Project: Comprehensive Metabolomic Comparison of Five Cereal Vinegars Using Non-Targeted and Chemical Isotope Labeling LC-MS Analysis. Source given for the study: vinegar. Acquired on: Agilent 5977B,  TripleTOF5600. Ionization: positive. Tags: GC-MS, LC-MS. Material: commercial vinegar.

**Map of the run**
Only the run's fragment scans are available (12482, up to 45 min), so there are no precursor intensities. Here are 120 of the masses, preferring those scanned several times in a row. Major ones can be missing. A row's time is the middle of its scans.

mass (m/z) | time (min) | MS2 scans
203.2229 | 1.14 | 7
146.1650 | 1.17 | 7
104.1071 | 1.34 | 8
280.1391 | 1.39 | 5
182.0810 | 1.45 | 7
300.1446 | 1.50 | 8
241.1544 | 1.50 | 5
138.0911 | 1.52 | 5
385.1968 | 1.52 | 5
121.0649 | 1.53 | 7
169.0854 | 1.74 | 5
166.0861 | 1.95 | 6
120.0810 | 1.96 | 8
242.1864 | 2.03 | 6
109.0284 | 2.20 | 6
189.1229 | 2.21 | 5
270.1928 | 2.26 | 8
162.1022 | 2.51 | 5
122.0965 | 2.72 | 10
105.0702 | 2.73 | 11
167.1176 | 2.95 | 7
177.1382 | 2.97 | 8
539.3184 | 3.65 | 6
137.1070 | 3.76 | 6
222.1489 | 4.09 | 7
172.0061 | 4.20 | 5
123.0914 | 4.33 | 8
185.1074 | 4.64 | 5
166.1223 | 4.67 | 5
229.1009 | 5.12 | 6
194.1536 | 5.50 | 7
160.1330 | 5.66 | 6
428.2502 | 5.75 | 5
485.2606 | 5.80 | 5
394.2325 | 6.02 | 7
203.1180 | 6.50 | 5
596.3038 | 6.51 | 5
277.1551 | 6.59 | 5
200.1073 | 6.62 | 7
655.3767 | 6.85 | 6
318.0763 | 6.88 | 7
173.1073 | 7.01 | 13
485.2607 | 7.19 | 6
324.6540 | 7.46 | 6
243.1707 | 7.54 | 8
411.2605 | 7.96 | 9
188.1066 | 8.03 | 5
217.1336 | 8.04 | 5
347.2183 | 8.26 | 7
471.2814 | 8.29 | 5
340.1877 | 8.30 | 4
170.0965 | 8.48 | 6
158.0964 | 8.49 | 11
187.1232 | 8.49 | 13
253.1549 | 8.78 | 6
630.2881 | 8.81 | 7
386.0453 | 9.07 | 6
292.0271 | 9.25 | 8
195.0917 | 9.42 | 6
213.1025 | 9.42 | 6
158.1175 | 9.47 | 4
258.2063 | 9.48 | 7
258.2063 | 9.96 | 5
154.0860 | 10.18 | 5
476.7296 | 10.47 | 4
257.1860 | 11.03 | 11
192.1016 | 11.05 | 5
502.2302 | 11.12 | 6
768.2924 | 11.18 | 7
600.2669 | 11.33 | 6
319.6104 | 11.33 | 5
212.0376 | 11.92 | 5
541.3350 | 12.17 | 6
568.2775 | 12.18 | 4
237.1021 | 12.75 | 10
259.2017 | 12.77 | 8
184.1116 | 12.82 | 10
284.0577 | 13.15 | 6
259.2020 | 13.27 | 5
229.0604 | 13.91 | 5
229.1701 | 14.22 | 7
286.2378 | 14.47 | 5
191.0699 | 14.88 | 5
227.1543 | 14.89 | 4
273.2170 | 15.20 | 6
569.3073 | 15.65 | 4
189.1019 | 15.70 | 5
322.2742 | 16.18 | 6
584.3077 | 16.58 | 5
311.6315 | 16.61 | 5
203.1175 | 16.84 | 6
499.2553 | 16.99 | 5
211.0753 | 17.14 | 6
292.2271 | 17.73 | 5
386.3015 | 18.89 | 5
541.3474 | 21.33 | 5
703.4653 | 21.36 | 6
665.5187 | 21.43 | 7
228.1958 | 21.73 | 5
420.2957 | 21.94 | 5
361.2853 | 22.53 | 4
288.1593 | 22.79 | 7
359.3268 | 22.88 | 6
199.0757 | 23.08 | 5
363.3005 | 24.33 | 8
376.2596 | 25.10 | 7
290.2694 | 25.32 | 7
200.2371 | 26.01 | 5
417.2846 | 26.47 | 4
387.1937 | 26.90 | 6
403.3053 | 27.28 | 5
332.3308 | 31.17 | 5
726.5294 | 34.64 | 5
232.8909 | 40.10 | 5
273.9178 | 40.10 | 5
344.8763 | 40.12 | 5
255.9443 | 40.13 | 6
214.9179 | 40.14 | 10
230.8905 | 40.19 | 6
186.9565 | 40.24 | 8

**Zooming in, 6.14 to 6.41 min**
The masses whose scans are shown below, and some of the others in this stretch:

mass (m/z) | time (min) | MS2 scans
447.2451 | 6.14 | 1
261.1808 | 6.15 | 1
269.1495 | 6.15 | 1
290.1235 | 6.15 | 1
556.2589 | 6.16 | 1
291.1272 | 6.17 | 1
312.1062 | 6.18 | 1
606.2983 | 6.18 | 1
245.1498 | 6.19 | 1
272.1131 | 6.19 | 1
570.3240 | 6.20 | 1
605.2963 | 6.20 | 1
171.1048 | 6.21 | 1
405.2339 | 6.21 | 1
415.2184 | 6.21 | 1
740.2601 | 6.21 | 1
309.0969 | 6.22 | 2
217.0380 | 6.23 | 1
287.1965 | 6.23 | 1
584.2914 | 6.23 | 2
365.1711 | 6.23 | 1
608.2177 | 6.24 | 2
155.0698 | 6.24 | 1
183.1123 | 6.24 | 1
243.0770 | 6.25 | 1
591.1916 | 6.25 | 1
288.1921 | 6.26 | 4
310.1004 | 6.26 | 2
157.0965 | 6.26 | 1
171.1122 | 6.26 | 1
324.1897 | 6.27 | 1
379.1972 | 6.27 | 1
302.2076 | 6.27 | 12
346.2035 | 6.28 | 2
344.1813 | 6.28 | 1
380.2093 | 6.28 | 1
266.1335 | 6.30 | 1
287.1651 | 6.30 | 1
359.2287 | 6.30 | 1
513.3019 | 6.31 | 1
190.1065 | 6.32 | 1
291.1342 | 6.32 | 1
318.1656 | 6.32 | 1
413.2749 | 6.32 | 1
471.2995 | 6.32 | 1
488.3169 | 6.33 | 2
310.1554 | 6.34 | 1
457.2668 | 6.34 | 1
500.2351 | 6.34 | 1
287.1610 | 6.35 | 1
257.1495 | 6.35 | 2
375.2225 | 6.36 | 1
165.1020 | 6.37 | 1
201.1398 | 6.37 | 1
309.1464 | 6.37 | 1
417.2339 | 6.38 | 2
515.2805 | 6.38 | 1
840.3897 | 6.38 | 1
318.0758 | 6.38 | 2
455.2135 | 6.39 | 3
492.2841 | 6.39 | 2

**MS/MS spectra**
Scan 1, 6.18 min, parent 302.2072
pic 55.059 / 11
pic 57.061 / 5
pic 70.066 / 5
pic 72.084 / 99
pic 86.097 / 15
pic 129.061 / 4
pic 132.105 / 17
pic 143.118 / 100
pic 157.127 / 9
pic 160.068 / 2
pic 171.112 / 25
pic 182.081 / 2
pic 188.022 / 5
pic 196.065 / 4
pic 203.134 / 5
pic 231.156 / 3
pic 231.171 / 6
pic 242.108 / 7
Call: The ion is C14H28N3O4+. Another ion of the same compound would help confirm this. (p = 0.96).
Fragment ions:
  70.066 C4H8N+
  86.097 C5H12N+
  143.118 C7H15N2O+
  171.112 C8H15N2O2+
  231.171 C11H23N2O3+ loss of C3H5NO

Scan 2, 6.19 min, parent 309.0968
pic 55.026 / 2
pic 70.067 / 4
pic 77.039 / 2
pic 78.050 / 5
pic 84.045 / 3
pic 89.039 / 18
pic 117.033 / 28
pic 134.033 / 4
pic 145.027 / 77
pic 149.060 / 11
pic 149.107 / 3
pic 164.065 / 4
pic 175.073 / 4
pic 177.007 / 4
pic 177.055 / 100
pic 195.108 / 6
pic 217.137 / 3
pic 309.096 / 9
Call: The ion is C15H17O7+. May be an in-source fragment. (p = 0.96).
Fragment ions:
  89.039 C7H5+
  117.033 C8H5O+
  149.060 C9H9O2+
  177.055 C10H9O3+
  309.096 precursor

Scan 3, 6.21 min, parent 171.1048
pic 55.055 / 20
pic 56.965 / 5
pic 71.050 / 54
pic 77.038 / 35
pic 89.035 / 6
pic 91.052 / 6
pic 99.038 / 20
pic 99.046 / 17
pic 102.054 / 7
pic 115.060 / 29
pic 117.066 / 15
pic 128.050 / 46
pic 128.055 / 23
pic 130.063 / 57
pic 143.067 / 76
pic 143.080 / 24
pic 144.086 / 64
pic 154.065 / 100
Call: Low-mass fragments fit 128.050 C9H6N+. No confident formula. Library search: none.

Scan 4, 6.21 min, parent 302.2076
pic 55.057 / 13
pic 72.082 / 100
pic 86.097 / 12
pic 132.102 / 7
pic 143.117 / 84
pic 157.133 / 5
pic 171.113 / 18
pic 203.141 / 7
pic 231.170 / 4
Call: Likely formula C14H27N3O4 ([M+H]+, ion C14H28N3O4+). (p = 0.98).
Ranked candidates for C14H27N3O4 [M+H]+:
  Ala-Val-Ile, CCC(C)C(NC(=O)C(NC(=O)C(C)N)C(C)C)C(=O)O 0.17
  Ala-Val-Leu, CC(C)CC(NC(=O)C(NC(=O)C(C)N)C(C)C)C(=O)O 0.12
  something else 0.71
Fragment ions:
  72.082 C4H10N+
  86.097 C5H12N+
  132.102 C6H14NO2+
  143.117 C7H15N2O+
  157.133 C8H17N2O+
  171.113 C8H15N2O2+
  231.170 C11H23N2O3+ loss of C3H5NO

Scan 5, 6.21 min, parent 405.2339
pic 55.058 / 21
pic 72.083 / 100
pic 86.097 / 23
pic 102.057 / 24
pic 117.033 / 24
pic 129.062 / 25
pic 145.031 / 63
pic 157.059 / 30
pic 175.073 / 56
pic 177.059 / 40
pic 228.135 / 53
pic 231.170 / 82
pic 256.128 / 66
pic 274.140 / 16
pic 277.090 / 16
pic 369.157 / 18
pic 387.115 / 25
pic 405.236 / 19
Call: Ion formula probably C17H33N4O7+.

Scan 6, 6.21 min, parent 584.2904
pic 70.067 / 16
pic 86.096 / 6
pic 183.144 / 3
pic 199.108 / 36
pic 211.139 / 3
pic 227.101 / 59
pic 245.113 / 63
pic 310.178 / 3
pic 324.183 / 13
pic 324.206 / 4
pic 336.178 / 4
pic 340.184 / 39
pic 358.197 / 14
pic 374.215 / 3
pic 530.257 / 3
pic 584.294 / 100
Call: Likely formula C26H41N5O10 ([M+H]+, ion C26H42N5O10+). (p = 0.95). Class: Polypeptides.
Fragment ions:
  86.096 C5H12N+
  199.108 C9H15N2O3+
  211.139 C6H19N4O4+
  245.113 C10H17N2O5+
  310.178 C15H24N3O4+
  324.183 C17H26NO5+
  336.178 C13H26N3O7+
  340.184 C11H26N5O7+
  358.197 C16H28N3O6+
  584.294 precursor

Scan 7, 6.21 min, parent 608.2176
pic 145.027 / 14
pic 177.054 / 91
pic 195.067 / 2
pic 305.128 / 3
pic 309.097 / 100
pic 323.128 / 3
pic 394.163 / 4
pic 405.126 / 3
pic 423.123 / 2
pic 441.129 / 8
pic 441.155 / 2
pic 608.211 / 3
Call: Likely formula C25H34O16 ([M+NH4]+, ion C25H38NO16+). (p = 0.98). Class: Cinnamic acids and derivatives.
Ranked candidates for C25H34O16 [M+NH4]+:
  COc1cc(C=CC(=O)OCC2OC(OC3C(O)COC(OC(CO)C(O)C(O)C=O)C3O)C(O)C2O)ccc1O 0.05
  COc1cc(C=CC(=O)OCC2OC(OC3C(O)COC(OC4COC(O)C(O)C4O)C3O)C(O)C2O)ccc1O 0.05
  something else 0.90
Fragment ions:
  177.054 C10H9O3+
  309.097 C15H17O7+

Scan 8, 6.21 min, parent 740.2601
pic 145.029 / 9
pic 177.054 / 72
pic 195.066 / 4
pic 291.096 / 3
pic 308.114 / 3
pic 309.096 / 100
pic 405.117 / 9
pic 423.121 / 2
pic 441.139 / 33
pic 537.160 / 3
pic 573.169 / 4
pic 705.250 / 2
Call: Likely formula C30H42O20 ([M+NH4]+, ion C30H46NO20+). (p = 0.99). Class: Cinnamic acids and derivatives.
Ranked candidates for C30H42O20 [M+NH4]+:
  COc1cc(C=CC(=O)OCC2OC(OC3C(OC4OCC(O)C(O)C4O)COC(OC(CO)C(O)C(O)C=O)C3O)C(O)C2O)ccc1O 0.14
  COc1cc(C=CC(=O)OCC2OC(OC3C(O)COC(OC4COC(O)C(O)C4O)C3O)C(OC3OCC(O)C(O)C3O)C2O)ccc1O 0.13
  COc1cc(C=CC(=O)OCC2OC(OC3C(O)COC(OC4COC(OC5COC(O)C(O)C5O)C(O)C4O)C3O)C(O)C2O)ccc1O 0.07
  COc1cc(C=CC(=O)OCC2OC(OC3C(OC4OCC(OC5OCC(O)C(O)C5O)C(O)C4O)COC(O)C3O)C(O)C2O)ccc1O 0.03
  something else 0.63
Fragment ions:
  145.029 C9H5O2+
  177.054 C10H9O3+
  309.096 C15H17O7+
  441.139 C20H25O11+

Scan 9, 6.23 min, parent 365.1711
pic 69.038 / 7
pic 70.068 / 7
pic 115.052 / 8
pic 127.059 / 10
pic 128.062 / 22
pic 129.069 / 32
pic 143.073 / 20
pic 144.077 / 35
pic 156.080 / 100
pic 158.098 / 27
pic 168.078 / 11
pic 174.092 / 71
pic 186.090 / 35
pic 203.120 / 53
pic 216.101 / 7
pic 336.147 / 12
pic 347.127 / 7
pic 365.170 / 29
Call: Likely formula C18H24N2O6 ([M+H]+, ion C18H25N2O6+). (p = 0.94).
Fragment ions:
  128.062 C10H8+•
  129.069 C10H9+
  143.073 C10H9N+•
  156.080 C11H10N+
  168.078 C9H12O3+•
  174.092 C11H12NO+
  203.120 C12H15N2O+
  336.147 C17H22NO6+ loss of CH3N
  365.170 precursor

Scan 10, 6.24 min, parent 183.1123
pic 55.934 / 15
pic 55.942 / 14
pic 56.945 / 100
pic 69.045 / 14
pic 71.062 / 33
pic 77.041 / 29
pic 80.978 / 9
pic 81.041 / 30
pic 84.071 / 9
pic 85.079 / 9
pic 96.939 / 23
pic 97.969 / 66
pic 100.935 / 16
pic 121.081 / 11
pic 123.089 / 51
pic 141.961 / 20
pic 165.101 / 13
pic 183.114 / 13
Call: Ion formula probably C9H15N2O2+. Some main peaks are unassigned, so the spectrum may be mixed.

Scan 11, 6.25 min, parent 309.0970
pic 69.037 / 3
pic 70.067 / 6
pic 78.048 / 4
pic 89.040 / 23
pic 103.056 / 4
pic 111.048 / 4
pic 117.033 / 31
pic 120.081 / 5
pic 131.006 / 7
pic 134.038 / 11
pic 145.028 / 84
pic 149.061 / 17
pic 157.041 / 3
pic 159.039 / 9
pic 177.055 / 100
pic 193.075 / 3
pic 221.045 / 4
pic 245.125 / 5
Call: The ion is C15H17O7+. (p = 0.99). Class: Cinnamic acids and derivatives. May be an in-source fragment.
Fragment ions:
  89.040 C7H5+
  117.033 C8H5O+
  134.038 C8H6O2+•
  145.028 C9H5O2+
  149.061 C9H9O2+
  177.055 C10H9O3+
  221.045 C11H9O5+ loss of C4H8O2

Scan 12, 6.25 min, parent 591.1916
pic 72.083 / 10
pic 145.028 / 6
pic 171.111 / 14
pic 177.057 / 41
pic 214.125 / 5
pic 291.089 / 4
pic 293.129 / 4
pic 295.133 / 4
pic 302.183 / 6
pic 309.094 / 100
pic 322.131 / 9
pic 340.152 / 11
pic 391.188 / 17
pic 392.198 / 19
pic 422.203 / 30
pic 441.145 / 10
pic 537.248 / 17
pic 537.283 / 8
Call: The ion is C25H35O16+. Another ion of the same compound would help confirm this.

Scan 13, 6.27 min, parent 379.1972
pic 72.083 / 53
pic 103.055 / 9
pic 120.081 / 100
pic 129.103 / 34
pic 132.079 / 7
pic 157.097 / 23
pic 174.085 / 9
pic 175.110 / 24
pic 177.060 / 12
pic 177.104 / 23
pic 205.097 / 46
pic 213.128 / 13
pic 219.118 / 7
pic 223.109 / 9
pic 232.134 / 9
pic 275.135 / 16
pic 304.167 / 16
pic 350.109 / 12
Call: Likely formula C18H26N4O5 ([M+H]+, ion C18H27N4O5+). (p = 0.95). Class: Polypeptides.
Ranked candidates for C18H26N4O5 [M+H]+:
  CC(C)C(NC(=O)CNC(=O)C(N)Cc1ccccc1)C(=O)NCC(=O)O (in silico) 0.16
  something else 0.84
Fragment ions:
  103.055 C8H7+
  120.081 C8H10N+
  129.103 C6H13N2O+
  157.097 C7H13N2O2+
  175.110 C10H13N3+•
  177.104 C10H13N2O+
  205.097 C11H13N2O2+
  213.128 C15H17O+
  223.109 C11H15N2O3+
  232.134 C14H18NO2+
  275.135 C10H19N4O5+
  304.167 C16H22N3O3+ loss of C2H5NO2

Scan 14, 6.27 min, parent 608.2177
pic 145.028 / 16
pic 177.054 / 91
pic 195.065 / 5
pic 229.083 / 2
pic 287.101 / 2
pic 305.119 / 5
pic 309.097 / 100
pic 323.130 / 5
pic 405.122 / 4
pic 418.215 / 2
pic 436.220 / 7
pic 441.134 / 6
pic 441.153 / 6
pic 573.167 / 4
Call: Likely formula C25H34O16 ([M+NH4]+, ion C25H38NO16+). (p = 0.97). Class: Cinnamic acids and derivatives.
Ranked candidates for C25H34O16 [M+NH4]+:
  COc1cc(C=CC(=O)OCC2OC(OC3C(O)COC(OC(CO)C(O)C(O)C=O)C3O)C(O)C2O)ccc1O 0.05
  COc1cc(C=CC(=O)OCC2OC(OC3C(O)COC(OC4COC(O)C(O)C4O)C3O)C(O)C2O)ccc1O 0.05
  something else 0.90
Fragment ions:
  145.028 C9H5O2+
  177.054 C10H9O3+
  195.065 C10H11O4+
  305.119 C20H17O3+
  309.097 C15H17O7+
  323.130 C20H19O4+
  436.220 C19H34NO10+
  441.153 C24H25O8+

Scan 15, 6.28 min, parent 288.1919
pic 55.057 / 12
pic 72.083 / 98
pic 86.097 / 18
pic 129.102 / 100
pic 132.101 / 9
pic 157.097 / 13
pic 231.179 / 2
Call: Likely formula C13H25N3O4 ([M+H]+, ion C13H26N3O4+). (p = 0.98). Class: Carboxylic acids and derivatives.
Ranked candidates for C13H25N3O4 [M+H]+:
  Gly-Val-Leu, CC(C)CC(NC(=O)C(NC(=O)CN)C(C)C)C(=O)O 0.32
  Gly-Val-Ile, CCC(C)C(NC(=O)C(NC(=O)CN)C(C)C)C(=O)O 0.07
  something else 0.61
Fragment ions:
  86.097 C5H12N+
  129.102 C6H13N2O+
  132.101 C6H14NO2+
  157.097 C7H13N2O2+

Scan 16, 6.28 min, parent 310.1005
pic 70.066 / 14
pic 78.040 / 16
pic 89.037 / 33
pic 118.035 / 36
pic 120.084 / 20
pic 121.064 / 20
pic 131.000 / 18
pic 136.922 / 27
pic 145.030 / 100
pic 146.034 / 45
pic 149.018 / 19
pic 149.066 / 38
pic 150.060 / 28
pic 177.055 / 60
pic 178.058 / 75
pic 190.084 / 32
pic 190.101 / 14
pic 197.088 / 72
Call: Losses from the precursor: C5H8O4 to 178.058. Low-mass fragments fit 70.066 C4H8N+. No confident formula. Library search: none.

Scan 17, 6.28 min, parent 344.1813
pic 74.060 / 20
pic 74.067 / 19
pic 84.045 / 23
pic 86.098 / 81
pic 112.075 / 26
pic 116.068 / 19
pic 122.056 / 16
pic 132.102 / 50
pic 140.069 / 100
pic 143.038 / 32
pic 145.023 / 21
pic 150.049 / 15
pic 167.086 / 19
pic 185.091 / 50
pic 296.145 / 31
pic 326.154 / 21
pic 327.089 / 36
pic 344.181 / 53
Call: Ion formula probably C15H26N3O6+. The call may need more than this one scan. (p = 0.54).
Fragment ions:
  74.060 C3H8NO+
  84.045 C4H6NO+
  86.098 C5H12N+
  112.075 C6H10NO+
  132.102 C6H14NO2+
  143.038 C9H5NO+•
  167.086 C13H11+
  185.091 C8H13N2O3+
  344.181 precursor

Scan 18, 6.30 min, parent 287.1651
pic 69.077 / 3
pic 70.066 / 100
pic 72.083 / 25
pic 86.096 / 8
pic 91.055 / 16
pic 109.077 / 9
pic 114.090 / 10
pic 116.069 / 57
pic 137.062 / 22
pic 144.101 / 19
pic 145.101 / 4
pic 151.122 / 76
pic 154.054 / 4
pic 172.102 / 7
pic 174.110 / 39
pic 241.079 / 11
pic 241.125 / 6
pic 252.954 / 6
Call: Low-mass fragments fit 109.077 C6H9N2+, 91.055 C7H7+, 86.096 C5H12N+, 70.066 C4H8N+. No confident formula. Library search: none.

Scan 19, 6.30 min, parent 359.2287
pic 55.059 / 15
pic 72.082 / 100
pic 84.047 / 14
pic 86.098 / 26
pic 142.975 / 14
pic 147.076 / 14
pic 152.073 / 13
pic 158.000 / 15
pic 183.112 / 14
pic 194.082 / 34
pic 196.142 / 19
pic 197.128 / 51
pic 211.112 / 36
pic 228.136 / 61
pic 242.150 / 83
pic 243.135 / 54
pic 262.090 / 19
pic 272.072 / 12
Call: Likely formula C16H30N4O5 ([M+H]+, ion C16H31N4O5+). (p = 0.95). Class: Carboxylic acids and derivatives.
Ranked candidates for C16H30N4O5 [M+H]+:
  Val-Gln-Leu, CC(C)CC(NC(=O)C(CCC(N)=O)NC(=O)C(N)C(C)C)C(=O)O 0.09
  Val-Gln-Ile, CCC(C)C(NC(=O)C(CCC(N)=O)NC(=O)C(N)C(C)C)C(=O)O 0.06
  something else 0.85
Fragment ions:
  72.082 C4H10N+
  194.082 C10H12NO3+
  197.128 C10H17N2O2+
  242.150 C11H20N3O3+
  243.135 C11H19N2O4+

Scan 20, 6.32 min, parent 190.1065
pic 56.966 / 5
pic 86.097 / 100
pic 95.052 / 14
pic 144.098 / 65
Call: The ion is C8H16NO4+. (p = 0.96). Class: Carboxylic acids and derivatives.
Fragment ions:
  86.097 C5H12N+

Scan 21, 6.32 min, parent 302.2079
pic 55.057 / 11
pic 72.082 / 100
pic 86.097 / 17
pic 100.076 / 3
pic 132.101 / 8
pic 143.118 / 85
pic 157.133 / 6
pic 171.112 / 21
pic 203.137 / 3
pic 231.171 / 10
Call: Likely formula C14H27N3O4 ([M+H]+, ion C14H28N3O4+). (p = 0.99).
Ranked candidates for C14H27N3O4 [M+H]+:
  Ala-Val-Ile, CCC(C)C(NC(=O)C(NC(=O)C(C)N)C(C)C)C(=O)O 0.18
  Ala-Val-Leu, CC(C)CC(NC(=O)C(NC(=O)C(C)N)C(C)C)C(=O)O 0.12
  something else 0.70
Fragment ions:
  72.082 C4H10N+
  86.097 C5H12N+
  143.118 C7H15N2O+
  157.133 C8H17N2O+
  171.112 C8H15N2O2+
  231.171 C11H23N2O3+ loss of C3H5NO

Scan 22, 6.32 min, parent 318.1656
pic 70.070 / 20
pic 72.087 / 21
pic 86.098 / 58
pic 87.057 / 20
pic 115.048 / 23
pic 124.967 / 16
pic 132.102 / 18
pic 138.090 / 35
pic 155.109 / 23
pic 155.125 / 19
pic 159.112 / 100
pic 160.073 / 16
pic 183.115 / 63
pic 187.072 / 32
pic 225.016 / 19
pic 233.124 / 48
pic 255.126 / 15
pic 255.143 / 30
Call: Low-mass fragments fit 86.098 C5H12N+. No confident formula. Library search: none.

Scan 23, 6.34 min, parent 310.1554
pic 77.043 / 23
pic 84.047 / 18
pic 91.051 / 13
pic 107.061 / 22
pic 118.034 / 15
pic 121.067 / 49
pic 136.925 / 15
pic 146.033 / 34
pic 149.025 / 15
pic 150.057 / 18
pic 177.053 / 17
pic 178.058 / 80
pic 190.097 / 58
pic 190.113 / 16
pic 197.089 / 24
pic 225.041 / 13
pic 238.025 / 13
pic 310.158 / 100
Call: Likely formula C18H19N3O2 ([M+H]+, ion C18H20N3O2+). Some main peaks are unassigned, so the spectrum may be mixed.

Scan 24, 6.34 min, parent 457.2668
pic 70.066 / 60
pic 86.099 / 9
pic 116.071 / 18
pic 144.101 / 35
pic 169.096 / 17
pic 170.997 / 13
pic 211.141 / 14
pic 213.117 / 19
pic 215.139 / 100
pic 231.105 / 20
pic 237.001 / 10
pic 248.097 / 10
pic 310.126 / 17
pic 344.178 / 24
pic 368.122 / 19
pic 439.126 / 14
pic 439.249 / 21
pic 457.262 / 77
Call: Low-mass fragments fit 116.071 C5H10NO2+, 70.066 C4H8N+. No confident formula. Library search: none.

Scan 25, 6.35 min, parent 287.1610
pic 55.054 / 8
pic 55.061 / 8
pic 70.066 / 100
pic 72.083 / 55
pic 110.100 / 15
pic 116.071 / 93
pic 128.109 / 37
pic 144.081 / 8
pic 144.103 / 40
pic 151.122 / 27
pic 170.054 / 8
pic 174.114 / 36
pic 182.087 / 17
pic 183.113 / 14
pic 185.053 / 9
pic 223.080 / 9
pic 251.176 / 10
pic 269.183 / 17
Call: Likely formula C13H22N2O5 ([M+H]+, ion C13H23N2O5+). (p = 0.91). Class: Carboxylic acids and derivatives.
Fragment ions:
  55.054 C4H7+
  70.066 C4H8N+
  116.071 C5H10NO2+
  144.081 C10H10N+
  144.103 C7H14NO2+
  174.114 C8H16NO3+
  183.113 C9H15N2O2+

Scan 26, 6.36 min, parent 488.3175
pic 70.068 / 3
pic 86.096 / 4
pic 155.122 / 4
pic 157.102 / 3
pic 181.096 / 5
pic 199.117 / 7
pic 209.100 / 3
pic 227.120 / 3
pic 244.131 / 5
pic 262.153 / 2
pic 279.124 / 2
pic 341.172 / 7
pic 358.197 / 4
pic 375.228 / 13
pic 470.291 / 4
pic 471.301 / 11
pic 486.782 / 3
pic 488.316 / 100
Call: Low-mass fragments fit 157.102 C12H13+, 86.096 C5H12N+. No confident formula. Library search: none.

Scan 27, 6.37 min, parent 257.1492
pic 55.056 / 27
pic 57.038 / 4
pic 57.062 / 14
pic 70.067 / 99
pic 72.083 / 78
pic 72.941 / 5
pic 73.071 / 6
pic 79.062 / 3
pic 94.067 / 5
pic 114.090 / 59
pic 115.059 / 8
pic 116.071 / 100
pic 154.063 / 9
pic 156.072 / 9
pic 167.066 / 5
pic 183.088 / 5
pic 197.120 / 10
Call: Ion formula probably C12H21N2O4+. Another ion of the same compound would help confirm this.

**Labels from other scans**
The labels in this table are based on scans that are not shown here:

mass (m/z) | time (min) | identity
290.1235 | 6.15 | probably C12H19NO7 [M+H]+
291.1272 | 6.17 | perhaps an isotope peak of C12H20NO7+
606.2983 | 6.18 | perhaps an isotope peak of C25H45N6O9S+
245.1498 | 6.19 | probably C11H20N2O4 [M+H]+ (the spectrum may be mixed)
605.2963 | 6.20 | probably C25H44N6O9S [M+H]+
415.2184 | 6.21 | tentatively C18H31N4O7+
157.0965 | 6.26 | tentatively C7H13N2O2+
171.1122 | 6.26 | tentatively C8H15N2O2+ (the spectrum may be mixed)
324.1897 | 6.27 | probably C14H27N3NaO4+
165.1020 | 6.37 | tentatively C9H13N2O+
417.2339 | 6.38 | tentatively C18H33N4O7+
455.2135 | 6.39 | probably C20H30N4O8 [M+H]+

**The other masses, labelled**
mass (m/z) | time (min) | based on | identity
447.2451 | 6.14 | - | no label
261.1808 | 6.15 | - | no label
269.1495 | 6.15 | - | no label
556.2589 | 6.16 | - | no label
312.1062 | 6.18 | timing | probably [M+Na]+ of the molecule that gives 290.1235 (C12H19NO7)
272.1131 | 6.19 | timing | probably [M+H-H2O]+ of the molecule that gives 290.1235 (C12H19NO7)
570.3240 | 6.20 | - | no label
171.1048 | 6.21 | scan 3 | no label
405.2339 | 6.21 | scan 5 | tentatively C17H33N4O7+
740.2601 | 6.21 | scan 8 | probably C30H42O20 [M+NH4]+
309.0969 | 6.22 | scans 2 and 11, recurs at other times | probably C15H17O7+ (perhaps background, or a peak's tail)
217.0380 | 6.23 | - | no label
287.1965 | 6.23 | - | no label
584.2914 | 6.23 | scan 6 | probably C26H41N5O10 [M+H]+
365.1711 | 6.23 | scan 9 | probably C18H24N2O6 [M+H]+
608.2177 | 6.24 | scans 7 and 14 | probably C25H34O16 [M+NH4]+
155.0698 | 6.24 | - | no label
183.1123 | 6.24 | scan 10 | tentatively C9H15N2O2+ (the spectrum may be mixed)
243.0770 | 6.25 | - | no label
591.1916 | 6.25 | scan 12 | probably C25H35O16+
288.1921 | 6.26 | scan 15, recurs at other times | probably C13H25N3O4 [M+H]+ (perhaps background, or a peak's tail)
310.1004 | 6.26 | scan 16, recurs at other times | no label (perhaps background, or a peak's tail)
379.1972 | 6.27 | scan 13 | probably C18H26N4O5 [M+H]+
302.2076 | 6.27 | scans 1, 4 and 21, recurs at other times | probably C14H27N3O4 [M+H]+ (perhaps background, or a peak's tail)
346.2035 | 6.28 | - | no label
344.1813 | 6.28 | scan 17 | tentatively C15H26N3O6+
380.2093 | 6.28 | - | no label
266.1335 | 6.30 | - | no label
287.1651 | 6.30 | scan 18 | no label
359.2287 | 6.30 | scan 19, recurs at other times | probably C16H30N4O5 [M+H]+ (perhaps background, or a peak's tail)
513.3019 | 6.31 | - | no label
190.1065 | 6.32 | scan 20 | C8H16NO4+
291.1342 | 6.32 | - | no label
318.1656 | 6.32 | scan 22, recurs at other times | no label (perhaps background, or a peak's tail)
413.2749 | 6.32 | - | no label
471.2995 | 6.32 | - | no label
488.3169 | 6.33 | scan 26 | no label
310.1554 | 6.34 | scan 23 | probably C18H19N3O2 [M+H]+ (the spectrum may be mixed)
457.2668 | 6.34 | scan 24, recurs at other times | no label (perhaps background, or a peak's tail)
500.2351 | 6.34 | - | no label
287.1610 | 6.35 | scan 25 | probably C13H22N2O5 [M+H]+
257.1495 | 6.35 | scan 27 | tentatively C12H21N2O4+
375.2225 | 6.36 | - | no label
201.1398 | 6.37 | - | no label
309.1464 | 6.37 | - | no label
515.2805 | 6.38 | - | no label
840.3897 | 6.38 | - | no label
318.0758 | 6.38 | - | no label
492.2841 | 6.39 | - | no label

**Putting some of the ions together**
- At 6.15 min, 3 masses probably come from one molecule, C12H19NO7: 290.1235 [M+H]+, 312.1062 [M+Na]+ and 272.1131 [M+H-H2O]+.